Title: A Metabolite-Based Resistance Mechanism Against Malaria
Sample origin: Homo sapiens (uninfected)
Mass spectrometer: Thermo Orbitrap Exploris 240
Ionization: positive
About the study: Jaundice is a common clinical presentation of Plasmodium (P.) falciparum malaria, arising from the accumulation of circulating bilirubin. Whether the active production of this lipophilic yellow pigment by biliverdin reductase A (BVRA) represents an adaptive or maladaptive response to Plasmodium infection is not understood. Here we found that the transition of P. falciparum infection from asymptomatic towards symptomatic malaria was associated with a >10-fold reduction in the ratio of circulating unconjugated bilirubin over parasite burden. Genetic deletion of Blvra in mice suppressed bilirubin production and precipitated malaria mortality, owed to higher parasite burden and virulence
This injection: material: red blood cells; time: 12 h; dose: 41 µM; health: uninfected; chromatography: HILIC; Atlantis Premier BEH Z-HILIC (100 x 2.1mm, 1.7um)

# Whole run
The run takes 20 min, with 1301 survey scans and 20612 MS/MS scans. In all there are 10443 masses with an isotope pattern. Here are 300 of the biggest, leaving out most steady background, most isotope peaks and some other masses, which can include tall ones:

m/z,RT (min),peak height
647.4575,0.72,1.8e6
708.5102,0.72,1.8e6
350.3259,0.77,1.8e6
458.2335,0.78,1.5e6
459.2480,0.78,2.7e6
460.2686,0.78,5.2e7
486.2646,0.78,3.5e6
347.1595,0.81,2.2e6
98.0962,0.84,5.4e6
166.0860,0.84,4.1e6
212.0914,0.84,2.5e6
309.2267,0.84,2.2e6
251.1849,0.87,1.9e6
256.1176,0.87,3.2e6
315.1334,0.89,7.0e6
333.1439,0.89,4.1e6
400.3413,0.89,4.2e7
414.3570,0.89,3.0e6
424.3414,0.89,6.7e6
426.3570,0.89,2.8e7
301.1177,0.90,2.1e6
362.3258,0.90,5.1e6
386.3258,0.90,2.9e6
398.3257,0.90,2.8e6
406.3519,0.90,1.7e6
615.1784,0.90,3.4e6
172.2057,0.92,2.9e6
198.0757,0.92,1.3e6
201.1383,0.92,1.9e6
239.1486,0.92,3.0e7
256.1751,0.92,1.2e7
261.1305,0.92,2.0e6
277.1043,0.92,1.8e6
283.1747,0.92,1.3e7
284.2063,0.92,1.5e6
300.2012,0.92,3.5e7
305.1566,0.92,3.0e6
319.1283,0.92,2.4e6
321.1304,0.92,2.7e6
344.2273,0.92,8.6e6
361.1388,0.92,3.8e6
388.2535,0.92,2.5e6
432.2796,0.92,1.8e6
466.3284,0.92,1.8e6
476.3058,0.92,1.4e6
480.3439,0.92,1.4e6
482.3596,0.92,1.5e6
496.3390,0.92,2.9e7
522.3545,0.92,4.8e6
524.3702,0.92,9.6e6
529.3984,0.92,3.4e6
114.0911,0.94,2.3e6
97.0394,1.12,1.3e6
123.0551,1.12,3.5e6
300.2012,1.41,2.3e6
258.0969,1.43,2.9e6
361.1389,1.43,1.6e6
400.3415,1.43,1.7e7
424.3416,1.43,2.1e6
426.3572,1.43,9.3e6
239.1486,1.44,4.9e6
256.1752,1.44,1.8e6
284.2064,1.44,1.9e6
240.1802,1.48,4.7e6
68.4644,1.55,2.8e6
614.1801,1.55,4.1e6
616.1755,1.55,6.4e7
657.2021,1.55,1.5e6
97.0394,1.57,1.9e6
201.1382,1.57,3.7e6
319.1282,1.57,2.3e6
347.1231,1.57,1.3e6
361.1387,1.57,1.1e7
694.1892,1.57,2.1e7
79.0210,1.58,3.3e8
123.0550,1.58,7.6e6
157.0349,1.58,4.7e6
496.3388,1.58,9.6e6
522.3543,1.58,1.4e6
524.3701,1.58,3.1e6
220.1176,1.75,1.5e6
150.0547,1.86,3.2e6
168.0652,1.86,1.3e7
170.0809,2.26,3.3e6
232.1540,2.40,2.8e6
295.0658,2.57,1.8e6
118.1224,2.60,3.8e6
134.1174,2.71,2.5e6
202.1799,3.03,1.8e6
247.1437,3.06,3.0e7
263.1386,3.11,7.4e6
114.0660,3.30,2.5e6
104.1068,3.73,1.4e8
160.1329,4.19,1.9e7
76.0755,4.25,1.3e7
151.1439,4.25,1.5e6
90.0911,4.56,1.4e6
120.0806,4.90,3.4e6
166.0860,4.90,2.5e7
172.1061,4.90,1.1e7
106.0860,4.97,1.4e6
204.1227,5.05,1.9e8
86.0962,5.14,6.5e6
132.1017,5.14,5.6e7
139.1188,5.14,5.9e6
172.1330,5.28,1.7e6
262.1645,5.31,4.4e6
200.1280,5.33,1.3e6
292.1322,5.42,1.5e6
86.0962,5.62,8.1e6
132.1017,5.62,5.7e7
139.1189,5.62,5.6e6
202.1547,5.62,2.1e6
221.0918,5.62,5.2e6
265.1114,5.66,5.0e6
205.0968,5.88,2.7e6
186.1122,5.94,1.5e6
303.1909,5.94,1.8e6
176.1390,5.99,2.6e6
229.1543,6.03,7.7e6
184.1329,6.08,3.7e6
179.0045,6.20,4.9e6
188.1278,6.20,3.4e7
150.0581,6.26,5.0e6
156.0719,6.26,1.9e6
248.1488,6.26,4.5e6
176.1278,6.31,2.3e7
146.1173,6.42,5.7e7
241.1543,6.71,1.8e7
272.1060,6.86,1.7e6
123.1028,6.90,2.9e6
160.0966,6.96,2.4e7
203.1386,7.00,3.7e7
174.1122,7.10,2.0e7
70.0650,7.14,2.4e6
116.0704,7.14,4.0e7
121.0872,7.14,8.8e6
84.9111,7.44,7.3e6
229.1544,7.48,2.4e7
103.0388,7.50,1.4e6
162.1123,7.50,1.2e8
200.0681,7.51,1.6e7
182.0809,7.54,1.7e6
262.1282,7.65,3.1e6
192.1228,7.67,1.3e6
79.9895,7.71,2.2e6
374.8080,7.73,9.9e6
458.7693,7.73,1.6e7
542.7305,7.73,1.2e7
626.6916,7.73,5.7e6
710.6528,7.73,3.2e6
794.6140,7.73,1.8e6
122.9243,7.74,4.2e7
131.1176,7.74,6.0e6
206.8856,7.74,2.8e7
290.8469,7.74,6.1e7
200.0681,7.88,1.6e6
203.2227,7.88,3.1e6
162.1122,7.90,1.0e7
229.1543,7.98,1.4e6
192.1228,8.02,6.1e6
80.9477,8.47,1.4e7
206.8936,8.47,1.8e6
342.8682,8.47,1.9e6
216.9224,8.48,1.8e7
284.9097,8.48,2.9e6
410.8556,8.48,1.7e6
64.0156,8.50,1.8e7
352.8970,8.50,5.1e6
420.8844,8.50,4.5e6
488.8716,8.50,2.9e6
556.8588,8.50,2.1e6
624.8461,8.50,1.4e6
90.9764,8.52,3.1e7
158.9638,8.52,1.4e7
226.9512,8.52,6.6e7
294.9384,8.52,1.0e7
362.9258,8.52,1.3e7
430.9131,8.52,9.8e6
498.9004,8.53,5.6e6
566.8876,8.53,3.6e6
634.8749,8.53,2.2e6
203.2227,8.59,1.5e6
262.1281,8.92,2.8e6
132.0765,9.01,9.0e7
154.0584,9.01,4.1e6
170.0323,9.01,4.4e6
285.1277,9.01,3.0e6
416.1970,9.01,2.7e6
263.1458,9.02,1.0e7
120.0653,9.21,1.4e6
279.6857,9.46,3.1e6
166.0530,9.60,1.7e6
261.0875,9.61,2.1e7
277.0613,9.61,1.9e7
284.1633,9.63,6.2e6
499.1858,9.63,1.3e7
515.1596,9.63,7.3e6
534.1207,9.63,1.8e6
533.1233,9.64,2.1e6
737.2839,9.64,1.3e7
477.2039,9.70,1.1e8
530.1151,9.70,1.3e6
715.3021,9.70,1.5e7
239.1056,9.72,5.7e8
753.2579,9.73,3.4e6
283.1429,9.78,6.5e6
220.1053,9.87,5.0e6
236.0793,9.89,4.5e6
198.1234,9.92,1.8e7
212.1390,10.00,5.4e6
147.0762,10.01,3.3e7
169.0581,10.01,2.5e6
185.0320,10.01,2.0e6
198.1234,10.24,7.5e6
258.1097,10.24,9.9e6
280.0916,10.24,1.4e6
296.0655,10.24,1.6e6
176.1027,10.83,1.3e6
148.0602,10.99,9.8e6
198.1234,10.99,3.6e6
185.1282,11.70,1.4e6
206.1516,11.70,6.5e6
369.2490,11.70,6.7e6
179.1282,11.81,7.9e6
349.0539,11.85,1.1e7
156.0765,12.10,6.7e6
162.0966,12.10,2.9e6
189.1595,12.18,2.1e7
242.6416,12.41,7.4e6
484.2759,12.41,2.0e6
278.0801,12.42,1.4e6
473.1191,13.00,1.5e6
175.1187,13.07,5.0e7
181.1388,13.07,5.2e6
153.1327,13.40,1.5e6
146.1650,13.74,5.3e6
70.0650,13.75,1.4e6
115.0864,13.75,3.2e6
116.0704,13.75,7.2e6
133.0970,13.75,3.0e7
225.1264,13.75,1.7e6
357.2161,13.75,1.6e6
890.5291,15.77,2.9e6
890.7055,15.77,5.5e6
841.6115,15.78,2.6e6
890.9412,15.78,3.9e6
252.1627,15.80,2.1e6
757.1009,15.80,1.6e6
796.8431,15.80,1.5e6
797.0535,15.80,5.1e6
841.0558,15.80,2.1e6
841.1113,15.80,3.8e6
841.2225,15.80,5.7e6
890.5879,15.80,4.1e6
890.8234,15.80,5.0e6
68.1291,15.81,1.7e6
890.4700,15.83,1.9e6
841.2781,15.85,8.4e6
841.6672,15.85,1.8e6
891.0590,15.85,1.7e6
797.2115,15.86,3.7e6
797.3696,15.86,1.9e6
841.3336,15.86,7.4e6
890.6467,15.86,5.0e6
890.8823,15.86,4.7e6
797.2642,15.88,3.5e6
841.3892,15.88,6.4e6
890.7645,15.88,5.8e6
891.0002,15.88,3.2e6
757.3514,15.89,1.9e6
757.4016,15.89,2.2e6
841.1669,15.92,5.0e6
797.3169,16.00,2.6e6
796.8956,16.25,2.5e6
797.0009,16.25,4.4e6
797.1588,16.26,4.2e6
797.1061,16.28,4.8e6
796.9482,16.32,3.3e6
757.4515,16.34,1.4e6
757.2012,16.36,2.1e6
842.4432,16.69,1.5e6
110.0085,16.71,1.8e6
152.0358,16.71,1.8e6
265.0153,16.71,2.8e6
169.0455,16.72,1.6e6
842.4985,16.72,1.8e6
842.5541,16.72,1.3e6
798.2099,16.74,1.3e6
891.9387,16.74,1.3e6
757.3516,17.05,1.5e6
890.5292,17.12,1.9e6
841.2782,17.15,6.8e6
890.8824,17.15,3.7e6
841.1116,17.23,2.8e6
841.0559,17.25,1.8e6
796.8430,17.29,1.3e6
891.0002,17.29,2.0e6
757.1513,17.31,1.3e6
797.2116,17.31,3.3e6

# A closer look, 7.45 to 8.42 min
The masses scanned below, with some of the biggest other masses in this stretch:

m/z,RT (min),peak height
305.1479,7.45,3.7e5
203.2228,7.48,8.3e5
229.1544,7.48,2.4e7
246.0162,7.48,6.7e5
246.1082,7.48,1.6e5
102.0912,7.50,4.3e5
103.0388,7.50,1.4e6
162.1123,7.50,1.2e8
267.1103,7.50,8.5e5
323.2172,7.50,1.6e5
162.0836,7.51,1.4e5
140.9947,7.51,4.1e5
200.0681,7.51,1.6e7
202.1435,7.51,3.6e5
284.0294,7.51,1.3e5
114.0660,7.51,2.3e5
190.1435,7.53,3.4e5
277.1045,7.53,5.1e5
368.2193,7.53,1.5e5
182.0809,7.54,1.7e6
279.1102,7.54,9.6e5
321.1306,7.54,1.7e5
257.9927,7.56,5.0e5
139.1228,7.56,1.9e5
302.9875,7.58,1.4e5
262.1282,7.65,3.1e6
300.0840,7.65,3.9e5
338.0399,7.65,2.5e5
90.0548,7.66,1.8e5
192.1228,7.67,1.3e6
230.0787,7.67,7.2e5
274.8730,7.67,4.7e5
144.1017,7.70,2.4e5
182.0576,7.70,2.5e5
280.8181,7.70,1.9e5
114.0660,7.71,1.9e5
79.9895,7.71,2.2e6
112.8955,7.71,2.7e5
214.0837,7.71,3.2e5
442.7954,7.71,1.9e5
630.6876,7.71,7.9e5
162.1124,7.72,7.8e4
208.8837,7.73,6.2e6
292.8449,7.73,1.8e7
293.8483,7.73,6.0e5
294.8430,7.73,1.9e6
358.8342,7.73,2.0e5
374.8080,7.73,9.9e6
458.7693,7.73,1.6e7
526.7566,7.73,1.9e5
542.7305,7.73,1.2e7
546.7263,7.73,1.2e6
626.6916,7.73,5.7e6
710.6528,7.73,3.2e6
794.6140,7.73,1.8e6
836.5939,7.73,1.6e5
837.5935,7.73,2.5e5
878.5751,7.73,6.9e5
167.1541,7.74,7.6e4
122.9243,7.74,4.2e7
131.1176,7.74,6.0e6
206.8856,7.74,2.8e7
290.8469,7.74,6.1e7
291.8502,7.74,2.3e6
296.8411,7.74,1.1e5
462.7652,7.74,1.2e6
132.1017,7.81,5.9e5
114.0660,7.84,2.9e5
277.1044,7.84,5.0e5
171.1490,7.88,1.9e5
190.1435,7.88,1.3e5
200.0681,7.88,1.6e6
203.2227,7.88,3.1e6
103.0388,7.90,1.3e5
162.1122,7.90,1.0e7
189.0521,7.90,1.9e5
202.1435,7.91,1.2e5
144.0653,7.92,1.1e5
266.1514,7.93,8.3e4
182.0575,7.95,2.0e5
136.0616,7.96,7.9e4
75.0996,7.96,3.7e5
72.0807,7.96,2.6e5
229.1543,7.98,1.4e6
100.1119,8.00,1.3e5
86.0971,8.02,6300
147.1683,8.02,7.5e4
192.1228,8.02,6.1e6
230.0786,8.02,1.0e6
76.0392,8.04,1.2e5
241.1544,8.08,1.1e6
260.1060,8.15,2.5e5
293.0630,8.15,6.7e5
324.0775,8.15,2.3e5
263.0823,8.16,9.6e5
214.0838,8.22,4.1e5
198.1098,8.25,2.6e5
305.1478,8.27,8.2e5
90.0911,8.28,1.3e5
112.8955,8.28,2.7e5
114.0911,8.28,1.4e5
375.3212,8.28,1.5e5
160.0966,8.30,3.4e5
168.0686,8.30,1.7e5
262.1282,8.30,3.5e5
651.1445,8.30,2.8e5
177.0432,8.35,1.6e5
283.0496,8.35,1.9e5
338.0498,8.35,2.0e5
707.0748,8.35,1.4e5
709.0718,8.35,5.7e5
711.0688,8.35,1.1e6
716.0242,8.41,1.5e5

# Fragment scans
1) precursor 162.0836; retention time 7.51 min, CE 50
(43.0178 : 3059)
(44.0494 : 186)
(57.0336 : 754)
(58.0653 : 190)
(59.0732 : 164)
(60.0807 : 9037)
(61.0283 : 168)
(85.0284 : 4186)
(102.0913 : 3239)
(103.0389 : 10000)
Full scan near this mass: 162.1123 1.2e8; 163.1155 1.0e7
By mass alone: 102.0913 C5H12NO+. The spectrum may be mixed.

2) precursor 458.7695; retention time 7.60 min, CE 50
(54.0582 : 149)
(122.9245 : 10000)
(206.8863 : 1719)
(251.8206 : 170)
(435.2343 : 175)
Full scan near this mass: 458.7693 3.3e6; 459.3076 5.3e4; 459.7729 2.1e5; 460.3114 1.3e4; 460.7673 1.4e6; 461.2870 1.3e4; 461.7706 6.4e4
Reads as inorganic or metal-containing ion. Confidence 0.65.

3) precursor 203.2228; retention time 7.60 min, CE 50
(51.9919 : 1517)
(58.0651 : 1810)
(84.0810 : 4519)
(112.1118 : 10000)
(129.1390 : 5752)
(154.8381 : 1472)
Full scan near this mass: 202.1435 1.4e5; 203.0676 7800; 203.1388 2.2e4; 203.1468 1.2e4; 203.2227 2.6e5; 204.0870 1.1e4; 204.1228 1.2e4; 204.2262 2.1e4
Spermine, NCCCNCCCCNCCCN; C10H26N4, [M+H]+. No standard was run. Much of the strong signal is not assigned to this ion.

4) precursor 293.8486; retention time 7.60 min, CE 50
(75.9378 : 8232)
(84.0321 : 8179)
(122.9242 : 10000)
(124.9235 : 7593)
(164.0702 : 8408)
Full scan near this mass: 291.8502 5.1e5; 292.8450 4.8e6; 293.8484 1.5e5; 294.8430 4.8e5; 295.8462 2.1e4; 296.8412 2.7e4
Reads as inorganic or metal-containing ion. Confidence 0.65.

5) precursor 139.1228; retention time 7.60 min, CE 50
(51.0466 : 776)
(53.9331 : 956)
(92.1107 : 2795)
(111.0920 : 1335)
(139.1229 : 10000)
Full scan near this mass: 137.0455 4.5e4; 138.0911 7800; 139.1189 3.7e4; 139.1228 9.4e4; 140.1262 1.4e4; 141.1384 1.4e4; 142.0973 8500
Composition C8H15N2+; not identified further. This scan alone may not settle the call.

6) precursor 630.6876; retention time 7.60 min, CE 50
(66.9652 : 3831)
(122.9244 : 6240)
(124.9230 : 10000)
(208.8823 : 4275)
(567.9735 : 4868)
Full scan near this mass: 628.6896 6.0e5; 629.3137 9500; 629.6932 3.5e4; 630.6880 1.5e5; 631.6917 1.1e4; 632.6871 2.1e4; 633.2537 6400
Reads as inorganic or metal-containing ion. Confidence 0.65.

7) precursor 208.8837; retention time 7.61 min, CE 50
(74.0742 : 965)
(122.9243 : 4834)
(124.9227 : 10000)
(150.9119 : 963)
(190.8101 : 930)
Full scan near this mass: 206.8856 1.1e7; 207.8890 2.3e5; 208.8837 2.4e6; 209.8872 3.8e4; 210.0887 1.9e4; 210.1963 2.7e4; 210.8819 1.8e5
Reads as inorganic or metal-containing ion. Confidence 0.65.

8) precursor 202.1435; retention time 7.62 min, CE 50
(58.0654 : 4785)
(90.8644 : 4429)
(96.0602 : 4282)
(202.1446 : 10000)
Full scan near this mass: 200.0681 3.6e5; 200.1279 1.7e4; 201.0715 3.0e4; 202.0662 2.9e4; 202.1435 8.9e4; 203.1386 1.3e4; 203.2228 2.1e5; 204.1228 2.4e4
Tentative composition C10H20NO3+.

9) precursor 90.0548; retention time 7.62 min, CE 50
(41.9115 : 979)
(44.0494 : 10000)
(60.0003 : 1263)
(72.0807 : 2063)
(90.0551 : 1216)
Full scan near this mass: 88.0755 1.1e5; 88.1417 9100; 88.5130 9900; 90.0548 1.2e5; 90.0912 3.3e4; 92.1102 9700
C3H8NO2+; most likely C3H7NO2 as [M+H]+. No structure assigned. Confidence 0.85.
Candidates for C3H7NO2 [M+H]+, with the chance of each:
  Sarcosine, CNCC(=O)O (0.34)
  not listed (0.66)
Assigned peaks:
  m/z 44.0494 C2H6N+
  m/z 90.0551 C3H8NO2+ (precursor)

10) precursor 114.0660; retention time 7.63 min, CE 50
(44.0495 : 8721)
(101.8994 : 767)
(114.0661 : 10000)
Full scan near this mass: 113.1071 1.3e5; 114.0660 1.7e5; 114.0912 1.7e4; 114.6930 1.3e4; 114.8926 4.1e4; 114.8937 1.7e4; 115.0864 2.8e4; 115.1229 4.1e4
Composition C4H8N3O+; not identified further. This scan alone may not settle the call. Confidence 0.98.
Candidates for C4H7N3O [M+H]+, with the chance of each:
  Creatinine, CN1CC(=O)NC1=N (0.14)
  not listed (0.86)
Assigned peaks:
  m/z 44.0495 C2H6N+
  m/z 114.0661 C4H8N3O+ (precursor)

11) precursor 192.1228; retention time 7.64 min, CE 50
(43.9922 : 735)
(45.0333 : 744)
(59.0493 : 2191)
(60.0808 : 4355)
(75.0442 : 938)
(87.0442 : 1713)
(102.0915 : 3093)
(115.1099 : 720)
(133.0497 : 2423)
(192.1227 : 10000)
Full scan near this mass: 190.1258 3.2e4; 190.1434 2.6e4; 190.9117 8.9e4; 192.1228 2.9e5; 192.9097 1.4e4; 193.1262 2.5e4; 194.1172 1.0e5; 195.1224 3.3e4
C8H18NO4+; most likely C8H18NO4 as [M]+. No structure assigned. Confidence 0.72.
Candidates for C8H18NO4 [M]+, with the chance of each:
  COC(C(=O)O)C(O)C[N+](C)(C)C (in silico) (0.15)
  COC(=O)C(O)C(O)C[N+](C)(C)C (in silico) (0.04)
  not listed (0.81)
Assigned peaks:
  m/z 45.0333 C2H5O+
  m/z 59.0493 C3H7O+
  m/z 60.0808 C3H10N+
  m/z 75.0442 C3H7O2+
  m/z 87.0442 C4H7O2+
  m/z 102.0915 C5H12NO+
  m/z 133.0497 C5H9O4+
  m/z 192.1227 C8H18NO4+ (precursor)

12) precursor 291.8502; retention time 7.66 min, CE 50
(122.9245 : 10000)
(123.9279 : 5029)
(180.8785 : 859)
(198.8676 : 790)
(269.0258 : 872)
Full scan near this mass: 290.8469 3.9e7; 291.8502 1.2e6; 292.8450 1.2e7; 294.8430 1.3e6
Reads as inorganic or metal-containing ion. Confidence 0.65.

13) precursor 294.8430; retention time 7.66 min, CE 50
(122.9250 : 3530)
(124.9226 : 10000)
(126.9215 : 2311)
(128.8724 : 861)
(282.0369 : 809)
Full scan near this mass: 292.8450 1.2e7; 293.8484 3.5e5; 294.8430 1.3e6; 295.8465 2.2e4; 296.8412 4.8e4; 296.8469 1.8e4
Reads as inorganic or metal-containing ion. Confidence 0.80.

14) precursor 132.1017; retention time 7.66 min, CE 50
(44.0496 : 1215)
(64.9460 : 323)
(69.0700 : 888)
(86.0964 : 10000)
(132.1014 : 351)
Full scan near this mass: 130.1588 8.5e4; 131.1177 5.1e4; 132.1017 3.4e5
[M+H]+ of C6H13NO2; probably Leucine, CC(C)CC(N)C(=O)O or a near isomer. Confidence 0.82. Likely class: Carboxylic acids and derivatives.
Assigned peaks:
  m/z 44.0496 C2H6N+
  m/z 69.0700 C5H9+
  m/z 86.0964 C5H12N+
  m/z 132.1014 C6H14NO2+ (precursor)

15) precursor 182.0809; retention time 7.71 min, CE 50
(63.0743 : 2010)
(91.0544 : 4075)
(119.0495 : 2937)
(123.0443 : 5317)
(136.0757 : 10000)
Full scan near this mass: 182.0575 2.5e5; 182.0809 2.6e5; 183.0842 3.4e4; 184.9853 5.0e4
Tentatively Tyrosine, NC(Cc1ccc(O)cc1)C(=O)O or a related isomer (C9H11NO3, [M+H]+). Confidence 0.53.
Candidates for C9H11NO3 [M+H]+, with the chance of each:
  Tyrosine, NC(Cc1ccc(O)cc1)C(=O)O (0.37)
  o-Tyrosine, NC(Cc1ccccc1O)C(=O)O (0.04)
  3-Hydroxyphenylalanine, NC(Cc1cccc(O)c1)C(=O)O (0.04)
  not listed (0.55)
Assigned peaks:
  m/z 91.0544 C7H7+
  m/z 119.0495 C8H7O+
  m/z 123.0443 C7H7O2+
  m/z 136.0757 C8H10NO+

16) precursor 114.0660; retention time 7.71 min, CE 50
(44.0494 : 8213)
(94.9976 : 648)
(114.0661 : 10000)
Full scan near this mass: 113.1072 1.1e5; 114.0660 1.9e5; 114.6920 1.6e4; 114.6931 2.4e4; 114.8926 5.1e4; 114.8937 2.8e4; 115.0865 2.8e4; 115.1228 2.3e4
C4H8N3O+; most likely C4H7N3O as [M+H]+. No structure assigned. This scan alone may not settle the call. Confidence 0.81.
Candidates for C4H7N3O [M+H]+, with the chance of each:
  Creatinine, CN1CC(=O)NC1=N (0.33)
  not listed (0.67)
Assigned peaks:
  m/z 44.0494 C2H6N+
  m/z 114.0661 C4H8N3O+ (precursor)

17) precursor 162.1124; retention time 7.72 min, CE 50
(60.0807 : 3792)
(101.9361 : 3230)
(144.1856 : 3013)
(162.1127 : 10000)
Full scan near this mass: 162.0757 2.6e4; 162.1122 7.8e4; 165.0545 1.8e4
Tentative composition C7H16NO3+.

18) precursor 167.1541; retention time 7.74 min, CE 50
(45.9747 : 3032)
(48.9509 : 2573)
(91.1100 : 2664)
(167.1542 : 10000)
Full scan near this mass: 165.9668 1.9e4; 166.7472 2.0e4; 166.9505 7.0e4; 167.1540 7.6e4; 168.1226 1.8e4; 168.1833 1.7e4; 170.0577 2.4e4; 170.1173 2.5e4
Tentative composition C10H19N2+. Another ion of the same compound would help confirm this. The spectrum may be mixed.

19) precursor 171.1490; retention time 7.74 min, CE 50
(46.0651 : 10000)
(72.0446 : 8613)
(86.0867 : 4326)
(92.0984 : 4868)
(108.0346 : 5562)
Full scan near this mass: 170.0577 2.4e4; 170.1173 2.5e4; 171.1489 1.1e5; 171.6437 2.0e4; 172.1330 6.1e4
C9H19N2O+; most likely C9H18N2O as [M+H]+. No structure assigned. Confidence 0.85.
Assigned peaks:
  m/z 46.0651 C2H8N+
  m/z 72.0446 C3H6NO+

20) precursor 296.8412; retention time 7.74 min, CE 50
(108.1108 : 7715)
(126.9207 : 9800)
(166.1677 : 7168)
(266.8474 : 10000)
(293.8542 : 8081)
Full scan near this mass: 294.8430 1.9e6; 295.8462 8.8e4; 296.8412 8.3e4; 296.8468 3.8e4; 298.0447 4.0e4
Reads as inorganic or metal-containing ion. Confidence 0.65.

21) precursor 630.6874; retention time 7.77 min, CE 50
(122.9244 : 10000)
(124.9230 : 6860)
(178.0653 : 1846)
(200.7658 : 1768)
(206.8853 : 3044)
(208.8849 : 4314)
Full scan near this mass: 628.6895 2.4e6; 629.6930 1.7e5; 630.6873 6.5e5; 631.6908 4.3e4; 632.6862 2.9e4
Reads as inorganic or metal-containing ion. Confidence 0.80.

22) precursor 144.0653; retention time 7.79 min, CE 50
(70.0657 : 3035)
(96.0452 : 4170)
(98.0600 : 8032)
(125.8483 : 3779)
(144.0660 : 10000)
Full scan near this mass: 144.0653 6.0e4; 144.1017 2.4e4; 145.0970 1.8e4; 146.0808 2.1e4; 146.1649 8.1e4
Composition C6H10NO3+; not identified further. Confidence 1.00. Likely class: Carboxylic acids and derivatives.
Assigned peaks:
  m/z 70.0657 C4H8N+
  m/z 96.0452 C5H6NO+
  m/z 98.0600 C5H8NO+
  m/z 144.0660 C6H10NO3+ (precursor)

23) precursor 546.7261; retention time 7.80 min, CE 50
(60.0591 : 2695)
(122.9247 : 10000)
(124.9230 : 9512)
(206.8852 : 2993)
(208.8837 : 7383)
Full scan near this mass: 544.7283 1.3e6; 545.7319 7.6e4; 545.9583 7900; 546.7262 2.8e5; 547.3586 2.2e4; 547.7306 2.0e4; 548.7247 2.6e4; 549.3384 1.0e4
Reads as inorganic or metal-containing ion. Confidence 0.80.

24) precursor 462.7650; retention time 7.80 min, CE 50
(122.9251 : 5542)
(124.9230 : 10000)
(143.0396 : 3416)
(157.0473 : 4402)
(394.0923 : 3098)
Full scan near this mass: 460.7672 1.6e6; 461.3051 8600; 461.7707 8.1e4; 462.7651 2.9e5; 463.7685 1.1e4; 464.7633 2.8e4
Reads as inorganic or metal-containing ion. This scan alone may not settle the call. Confidence 0.78.

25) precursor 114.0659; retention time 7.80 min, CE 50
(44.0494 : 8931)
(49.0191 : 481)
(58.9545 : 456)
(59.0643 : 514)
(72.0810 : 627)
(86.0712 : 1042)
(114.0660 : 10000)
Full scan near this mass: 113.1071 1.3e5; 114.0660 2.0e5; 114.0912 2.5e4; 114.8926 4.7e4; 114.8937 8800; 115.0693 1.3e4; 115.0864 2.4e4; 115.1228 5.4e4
[M+H]+ of C4H7N3O, probably Creatinine, CN1CC(=O)NC1=N. Confidence 0.85. Likely class: Carboxylic acids and derivatives.
Candidates for C4H7N3O [M+H]+, with the chance of each:
  Creatinine, CN1CC(=O)NC1=N (0.85)
  not listed (0.15)
Assigned peaks:
  m/z 44.0494 C2H6N+
  m/z 86.0712 C3H8N3+
  m/z 114.0660 C4H8N3O+ (precursor)

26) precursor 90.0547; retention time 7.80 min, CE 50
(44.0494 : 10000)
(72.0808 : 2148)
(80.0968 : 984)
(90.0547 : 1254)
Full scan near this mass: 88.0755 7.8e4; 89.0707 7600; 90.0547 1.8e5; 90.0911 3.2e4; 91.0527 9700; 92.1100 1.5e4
C3H8NO2+; most likely C3H7NO2 as [M+H]+. No structure assigned. Confidence 0.83.
Assigned peaks:
  m/z 44.0494 C2H6N+
  m/z 90.0547 C3H8NO2+ (precursor)

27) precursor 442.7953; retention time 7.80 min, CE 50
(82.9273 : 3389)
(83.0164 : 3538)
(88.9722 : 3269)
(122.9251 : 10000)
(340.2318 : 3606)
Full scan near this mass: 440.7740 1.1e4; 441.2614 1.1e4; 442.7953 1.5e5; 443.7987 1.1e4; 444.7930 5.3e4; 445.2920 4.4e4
Reads as inorganic or metal-containing ion. Confidence 0.65.

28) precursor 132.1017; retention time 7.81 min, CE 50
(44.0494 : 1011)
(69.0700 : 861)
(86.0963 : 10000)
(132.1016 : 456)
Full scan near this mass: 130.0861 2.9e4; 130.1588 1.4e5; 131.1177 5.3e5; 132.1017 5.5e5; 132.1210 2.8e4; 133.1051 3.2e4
[M+H]+ of C6H13NO2; probably Leucine, CC(C)CC(N)C(=O)O or a near isomer. Confidence 0.82. Likely class: Carboxylic acids and derivatives.
Assigned peaks:
  m/z 44.0494 C2H6N+
  m/z 69.0700 C5H9+
  m/z 86.0963 C5H12N+
  m/z 132.1016 C6H14NO2+ (precursor)

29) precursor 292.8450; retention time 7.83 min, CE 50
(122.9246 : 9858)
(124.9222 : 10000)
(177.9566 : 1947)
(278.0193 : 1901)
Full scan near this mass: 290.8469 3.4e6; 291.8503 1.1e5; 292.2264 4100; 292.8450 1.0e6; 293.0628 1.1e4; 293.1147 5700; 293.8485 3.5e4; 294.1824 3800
Reads as inorganic or metal-containing ion. Confidence 0.65.

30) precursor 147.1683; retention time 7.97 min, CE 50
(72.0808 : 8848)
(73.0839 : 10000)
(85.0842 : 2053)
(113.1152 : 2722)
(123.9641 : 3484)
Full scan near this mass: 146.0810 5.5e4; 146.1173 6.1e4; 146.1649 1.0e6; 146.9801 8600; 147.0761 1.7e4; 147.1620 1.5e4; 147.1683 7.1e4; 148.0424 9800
Composition C7H20N3+; not identified further. What was isolated is the M+1 isotope of that ion.

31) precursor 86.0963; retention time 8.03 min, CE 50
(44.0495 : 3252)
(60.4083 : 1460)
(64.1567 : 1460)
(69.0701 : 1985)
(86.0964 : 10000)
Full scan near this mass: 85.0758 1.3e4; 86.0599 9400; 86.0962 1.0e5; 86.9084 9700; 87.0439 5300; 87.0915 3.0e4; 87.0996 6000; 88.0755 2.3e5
Composition C5H12N+; not identified further. Possibly formed in the source. Confidence 1.00.
Assigned peaks:
  m/z 44.0495 C2H6N+
  m/z 69.0701 C5H9+
  m/z 86.0964 C5H12N+ (precursor)

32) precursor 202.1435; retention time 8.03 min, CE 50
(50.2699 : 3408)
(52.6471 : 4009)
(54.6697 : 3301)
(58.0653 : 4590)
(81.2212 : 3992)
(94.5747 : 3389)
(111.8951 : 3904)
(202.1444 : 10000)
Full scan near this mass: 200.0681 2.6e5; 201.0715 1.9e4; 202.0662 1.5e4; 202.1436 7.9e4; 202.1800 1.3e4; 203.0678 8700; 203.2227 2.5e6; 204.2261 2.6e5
Composition C10H20NO3+; not identified further. This scan alone may not settle the call. Much of the strong signal is not assigned to this ion.

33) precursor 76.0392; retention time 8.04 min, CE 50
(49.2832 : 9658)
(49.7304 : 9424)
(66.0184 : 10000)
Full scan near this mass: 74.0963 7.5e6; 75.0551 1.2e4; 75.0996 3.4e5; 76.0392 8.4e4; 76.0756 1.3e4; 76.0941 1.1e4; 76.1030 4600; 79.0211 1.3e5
Tentative composition C2H6NO2+. This scan alone may not settle the call. Much of the strong signal is not assigned to this ion.

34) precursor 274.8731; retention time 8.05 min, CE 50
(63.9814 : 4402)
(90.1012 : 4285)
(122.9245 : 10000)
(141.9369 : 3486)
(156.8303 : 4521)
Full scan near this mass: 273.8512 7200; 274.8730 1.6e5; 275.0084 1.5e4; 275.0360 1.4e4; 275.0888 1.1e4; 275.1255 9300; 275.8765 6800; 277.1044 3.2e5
Reads as inorganic or metal-containing ion. Confidence 0.65.

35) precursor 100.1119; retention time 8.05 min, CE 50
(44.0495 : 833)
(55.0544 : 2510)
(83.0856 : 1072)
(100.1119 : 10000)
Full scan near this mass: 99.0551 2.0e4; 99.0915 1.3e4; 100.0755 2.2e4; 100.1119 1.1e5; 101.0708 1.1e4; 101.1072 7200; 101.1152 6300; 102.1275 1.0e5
C6H14N+; most likely C6H13N as [M+H]+. No structure assigned. Confidence 0.88.
Candidates for C6H13N [M+H]+, with the chance of each:
  Cyclohexylamine, NC1CCCCC1 (0.08)
  CC1CCCCN1 (0.07)
  not listed (0.85)
Assigned peaks:
  m/z 44.0495 C2H6N+
  m/z 55.0544 C4H7+
  m/z 83.0856 C6H11+
  m/z 100.1119 C6H14N+ (precursor)

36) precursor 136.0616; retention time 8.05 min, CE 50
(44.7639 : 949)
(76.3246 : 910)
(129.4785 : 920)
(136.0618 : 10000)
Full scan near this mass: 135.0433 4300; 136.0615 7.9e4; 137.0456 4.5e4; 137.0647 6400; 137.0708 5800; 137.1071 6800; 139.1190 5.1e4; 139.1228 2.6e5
Composition C5H6N5+; not identified further. This scan alone may not settle the call.

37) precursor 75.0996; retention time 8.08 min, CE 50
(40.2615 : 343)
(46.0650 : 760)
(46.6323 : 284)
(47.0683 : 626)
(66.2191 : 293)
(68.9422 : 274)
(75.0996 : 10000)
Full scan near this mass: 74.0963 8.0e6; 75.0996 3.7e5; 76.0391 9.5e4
Composition C4H12N+; not identified further. What was isolated is the M+1 isotope of that ion.

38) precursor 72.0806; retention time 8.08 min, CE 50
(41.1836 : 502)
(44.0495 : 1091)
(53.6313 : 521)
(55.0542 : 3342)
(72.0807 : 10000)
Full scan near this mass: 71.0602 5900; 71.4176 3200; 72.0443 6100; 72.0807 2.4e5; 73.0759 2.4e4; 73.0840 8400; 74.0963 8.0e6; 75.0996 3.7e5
C4H10N+; most likely C4H9N as [M+H]+. No structure assigned. Confidence 0.88.
Candidates, with the chance of each:
  Pyrrolidine, C1CCNC1 as [M+H]+ (0.22)
  1-aminobutan-2-ol, CCC(O)CN as [M+H-H2O]+ (0.03)
  not listed (0.75)
Assigned peaks:
  m/z 44.0495 C2H6N+
  m/z 55.0542 C4H7+
  m/z 72.0807 C4H10N+ (precursor)

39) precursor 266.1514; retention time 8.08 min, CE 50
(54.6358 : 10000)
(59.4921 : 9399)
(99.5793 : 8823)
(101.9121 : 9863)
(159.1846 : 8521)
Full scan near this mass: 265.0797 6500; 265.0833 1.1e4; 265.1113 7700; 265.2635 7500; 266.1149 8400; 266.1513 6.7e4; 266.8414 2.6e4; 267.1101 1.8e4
Composition C13H25KNO2+; not identified further. Another ion of the same compound would help confirm this. Much of the strong signal is not assigned to this ion.

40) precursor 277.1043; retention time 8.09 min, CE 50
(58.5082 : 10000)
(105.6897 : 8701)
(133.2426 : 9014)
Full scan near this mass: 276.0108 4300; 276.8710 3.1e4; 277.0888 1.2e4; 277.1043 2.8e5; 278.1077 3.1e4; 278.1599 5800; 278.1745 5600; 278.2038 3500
Tentative composition C10H22KO6+. Another ion of the same compound would help confirm this. Much of the strong signal is not assigned to this ion.

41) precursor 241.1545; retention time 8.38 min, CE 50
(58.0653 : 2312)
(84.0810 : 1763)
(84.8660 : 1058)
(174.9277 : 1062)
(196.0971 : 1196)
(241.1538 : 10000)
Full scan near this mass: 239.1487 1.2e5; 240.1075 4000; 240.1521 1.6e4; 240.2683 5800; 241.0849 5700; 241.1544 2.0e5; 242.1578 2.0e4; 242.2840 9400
Composition C12H21N2O3+; not identified further. Confidence 0.93.
Assigned peaks:
  m/z 58.0653 C3H8N+
  m/z 84.0810 C5H10N+
  m/z 196.0971 C10H14NO3+
  m/z 241.1538 C12H21N2O3+ (precursor)

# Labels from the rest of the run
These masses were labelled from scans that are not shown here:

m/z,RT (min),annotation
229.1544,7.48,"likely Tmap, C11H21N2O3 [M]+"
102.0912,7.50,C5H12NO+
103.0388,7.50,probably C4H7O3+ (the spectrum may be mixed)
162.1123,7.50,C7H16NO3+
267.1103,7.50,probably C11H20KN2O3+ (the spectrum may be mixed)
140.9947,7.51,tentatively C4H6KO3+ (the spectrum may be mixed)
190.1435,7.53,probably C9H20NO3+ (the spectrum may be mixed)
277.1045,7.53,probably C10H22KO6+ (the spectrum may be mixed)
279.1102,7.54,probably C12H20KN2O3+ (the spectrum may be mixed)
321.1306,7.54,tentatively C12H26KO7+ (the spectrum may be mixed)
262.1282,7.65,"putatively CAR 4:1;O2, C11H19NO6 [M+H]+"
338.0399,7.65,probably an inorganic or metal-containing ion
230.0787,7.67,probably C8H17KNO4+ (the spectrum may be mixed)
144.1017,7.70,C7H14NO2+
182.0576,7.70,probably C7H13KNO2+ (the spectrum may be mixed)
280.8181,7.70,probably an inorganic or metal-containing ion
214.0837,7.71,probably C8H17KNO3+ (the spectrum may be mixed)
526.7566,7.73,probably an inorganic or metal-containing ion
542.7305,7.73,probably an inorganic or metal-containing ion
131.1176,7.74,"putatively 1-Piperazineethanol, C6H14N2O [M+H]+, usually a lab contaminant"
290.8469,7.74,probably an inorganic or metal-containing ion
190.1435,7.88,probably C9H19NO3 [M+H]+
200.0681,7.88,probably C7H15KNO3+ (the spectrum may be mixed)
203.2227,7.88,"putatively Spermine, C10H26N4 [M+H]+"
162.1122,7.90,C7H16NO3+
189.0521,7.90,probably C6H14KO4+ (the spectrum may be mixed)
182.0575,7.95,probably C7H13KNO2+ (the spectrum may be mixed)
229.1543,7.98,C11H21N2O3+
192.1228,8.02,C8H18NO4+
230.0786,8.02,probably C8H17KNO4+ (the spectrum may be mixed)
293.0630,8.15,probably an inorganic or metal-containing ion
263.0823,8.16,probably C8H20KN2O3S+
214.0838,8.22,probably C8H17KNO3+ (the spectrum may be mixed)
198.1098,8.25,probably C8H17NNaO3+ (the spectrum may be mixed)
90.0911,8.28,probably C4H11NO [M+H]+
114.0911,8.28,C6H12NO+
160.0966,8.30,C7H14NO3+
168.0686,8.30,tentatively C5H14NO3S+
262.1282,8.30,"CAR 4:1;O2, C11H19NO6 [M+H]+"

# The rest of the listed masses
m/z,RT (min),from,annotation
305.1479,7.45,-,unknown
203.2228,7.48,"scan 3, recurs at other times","likely Spermine, C10H26N4 [M+H]+ (the spectrum may be mixed) (perhaps background, or a peak's tail)"
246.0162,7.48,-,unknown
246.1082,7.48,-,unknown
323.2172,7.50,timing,probably [2M+H]+ of the molecule that gives 162.1123 (C7H15NO3)
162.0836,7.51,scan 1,unknown
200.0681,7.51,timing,probably [M+K]+ of the molecule that gives 162.1123 (C7H15NO3)
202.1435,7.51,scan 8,tentatively C10H20NO3+
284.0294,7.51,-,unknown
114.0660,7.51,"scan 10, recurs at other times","probably C4H8N3O+ (perhaps background, or a peak's tail)"
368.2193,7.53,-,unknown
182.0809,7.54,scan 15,"tentatively Tyrosine or an isomer, C9H11NO3 [M+H]+"
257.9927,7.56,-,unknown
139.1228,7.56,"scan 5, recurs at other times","probably C8H15N2+ (perhaps background, or a peak's tail)"
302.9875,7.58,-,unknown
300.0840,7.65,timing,probably [M+K]+ of the molecule that gives 262.1282 (putatively CAR 4:1;O2)
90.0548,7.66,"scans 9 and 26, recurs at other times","probably C3H7NO2 [M+H]+ (perhaps background, or a peak's tail)"
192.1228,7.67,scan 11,probably C8H18NO4 [M]+
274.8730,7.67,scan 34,probably an inorganic or metal-containing ion
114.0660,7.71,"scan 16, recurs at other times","probably C4H7N3O [M+H]+ (perhaps background, or a peak's tail)"
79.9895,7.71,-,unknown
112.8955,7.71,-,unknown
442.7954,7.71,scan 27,probably an inorganic or metal-containing ion
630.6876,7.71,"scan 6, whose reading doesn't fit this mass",unknown
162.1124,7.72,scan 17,tentatively C7H16NO3+
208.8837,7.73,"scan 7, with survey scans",probably an isotope peak of 206.8856
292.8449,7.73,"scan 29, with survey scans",probably an isotope peak of 290.8469
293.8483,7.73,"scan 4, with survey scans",probably an isotope peak of 290.8469
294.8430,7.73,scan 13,probably an inorganic or metal-containing ion
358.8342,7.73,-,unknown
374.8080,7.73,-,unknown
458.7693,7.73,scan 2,probably an inorganic or metal-containing ion
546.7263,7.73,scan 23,probably an inorganic or metal-containing ion
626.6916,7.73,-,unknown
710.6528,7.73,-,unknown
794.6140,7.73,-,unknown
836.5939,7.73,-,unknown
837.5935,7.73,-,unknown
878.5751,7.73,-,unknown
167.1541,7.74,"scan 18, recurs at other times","tentatively C10H19N2+ (the spectrum may be mixed) (perhaps background, or a peak's tail)"
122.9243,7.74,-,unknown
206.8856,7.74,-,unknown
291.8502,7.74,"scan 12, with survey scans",probably an isotope peak of 290.8469
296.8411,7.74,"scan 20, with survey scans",probably an isotope peak of 294.8430
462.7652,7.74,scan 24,probably an inorganic or metal-containing ion
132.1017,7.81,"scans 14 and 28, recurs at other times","likely Leucine or an isomer, C6H13NO2 [M+H]+ (perhaps background, or a peak's tail)"
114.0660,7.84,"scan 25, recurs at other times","likely Creatinine, C4H7N3O [M+H]+ (perhaps background, or a peak's tail)"
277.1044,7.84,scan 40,tentatively C10H22KO6+ (the spectrum may be mixed)
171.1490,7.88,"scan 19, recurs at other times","probably C9H18N2O [M+H]+ (perhaps background, or a peak's tail)"
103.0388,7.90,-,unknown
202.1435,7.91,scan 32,probably C10H20NO3+ (the spectrum may be mixed)
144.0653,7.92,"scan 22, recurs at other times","C6H10NO3+ (perhaps background, or a peak's tail)"
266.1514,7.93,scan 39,probably C13H25KNO2+ (the spectrum may be mixed)
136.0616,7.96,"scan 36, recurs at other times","probably C5H6N5+ (perhaps background, or a peak's tail)"
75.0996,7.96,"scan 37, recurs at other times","perhaps an isotope peak of C4H12N+ (perhaps background, or a peak's tail)"
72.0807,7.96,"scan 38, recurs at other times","probably C4H9N [M+H]+ (perhaps background, or a peak's tail)"
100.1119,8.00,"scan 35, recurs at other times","probably C6H13N [M+H]+ (perhaps background, or a peak's tail)"
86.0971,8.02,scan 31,C5H12N+
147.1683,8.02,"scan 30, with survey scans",probably an isotope peak of 146.1650
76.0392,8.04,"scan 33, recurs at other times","tentatively C2H6NO2+ (the spectrum may be mixed) (perhaps background, or a peak's tail)"
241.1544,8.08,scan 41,C12H21N2O3+
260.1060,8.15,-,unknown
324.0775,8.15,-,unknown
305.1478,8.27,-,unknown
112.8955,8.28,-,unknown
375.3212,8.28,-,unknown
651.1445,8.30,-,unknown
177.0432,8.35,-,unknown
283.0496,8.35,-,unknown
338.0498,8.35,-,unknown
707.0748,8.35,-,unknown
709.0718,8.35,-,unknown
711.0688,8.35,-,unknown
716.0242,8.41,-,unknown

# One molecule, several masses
- At 7.50 min, 3 masses probably come from one molecule, C7H15NO3: 162.1123 [M+H]+, 200.0681 [M+K]+ and 323.2172 [2M+H]+.
- At 7.65 min, 2 masses probably come from one molecule, putatively CAR 4:1;O2 (C11H19NO6): 262.1282 [M+H]+ and 300.0840 [M+K]+.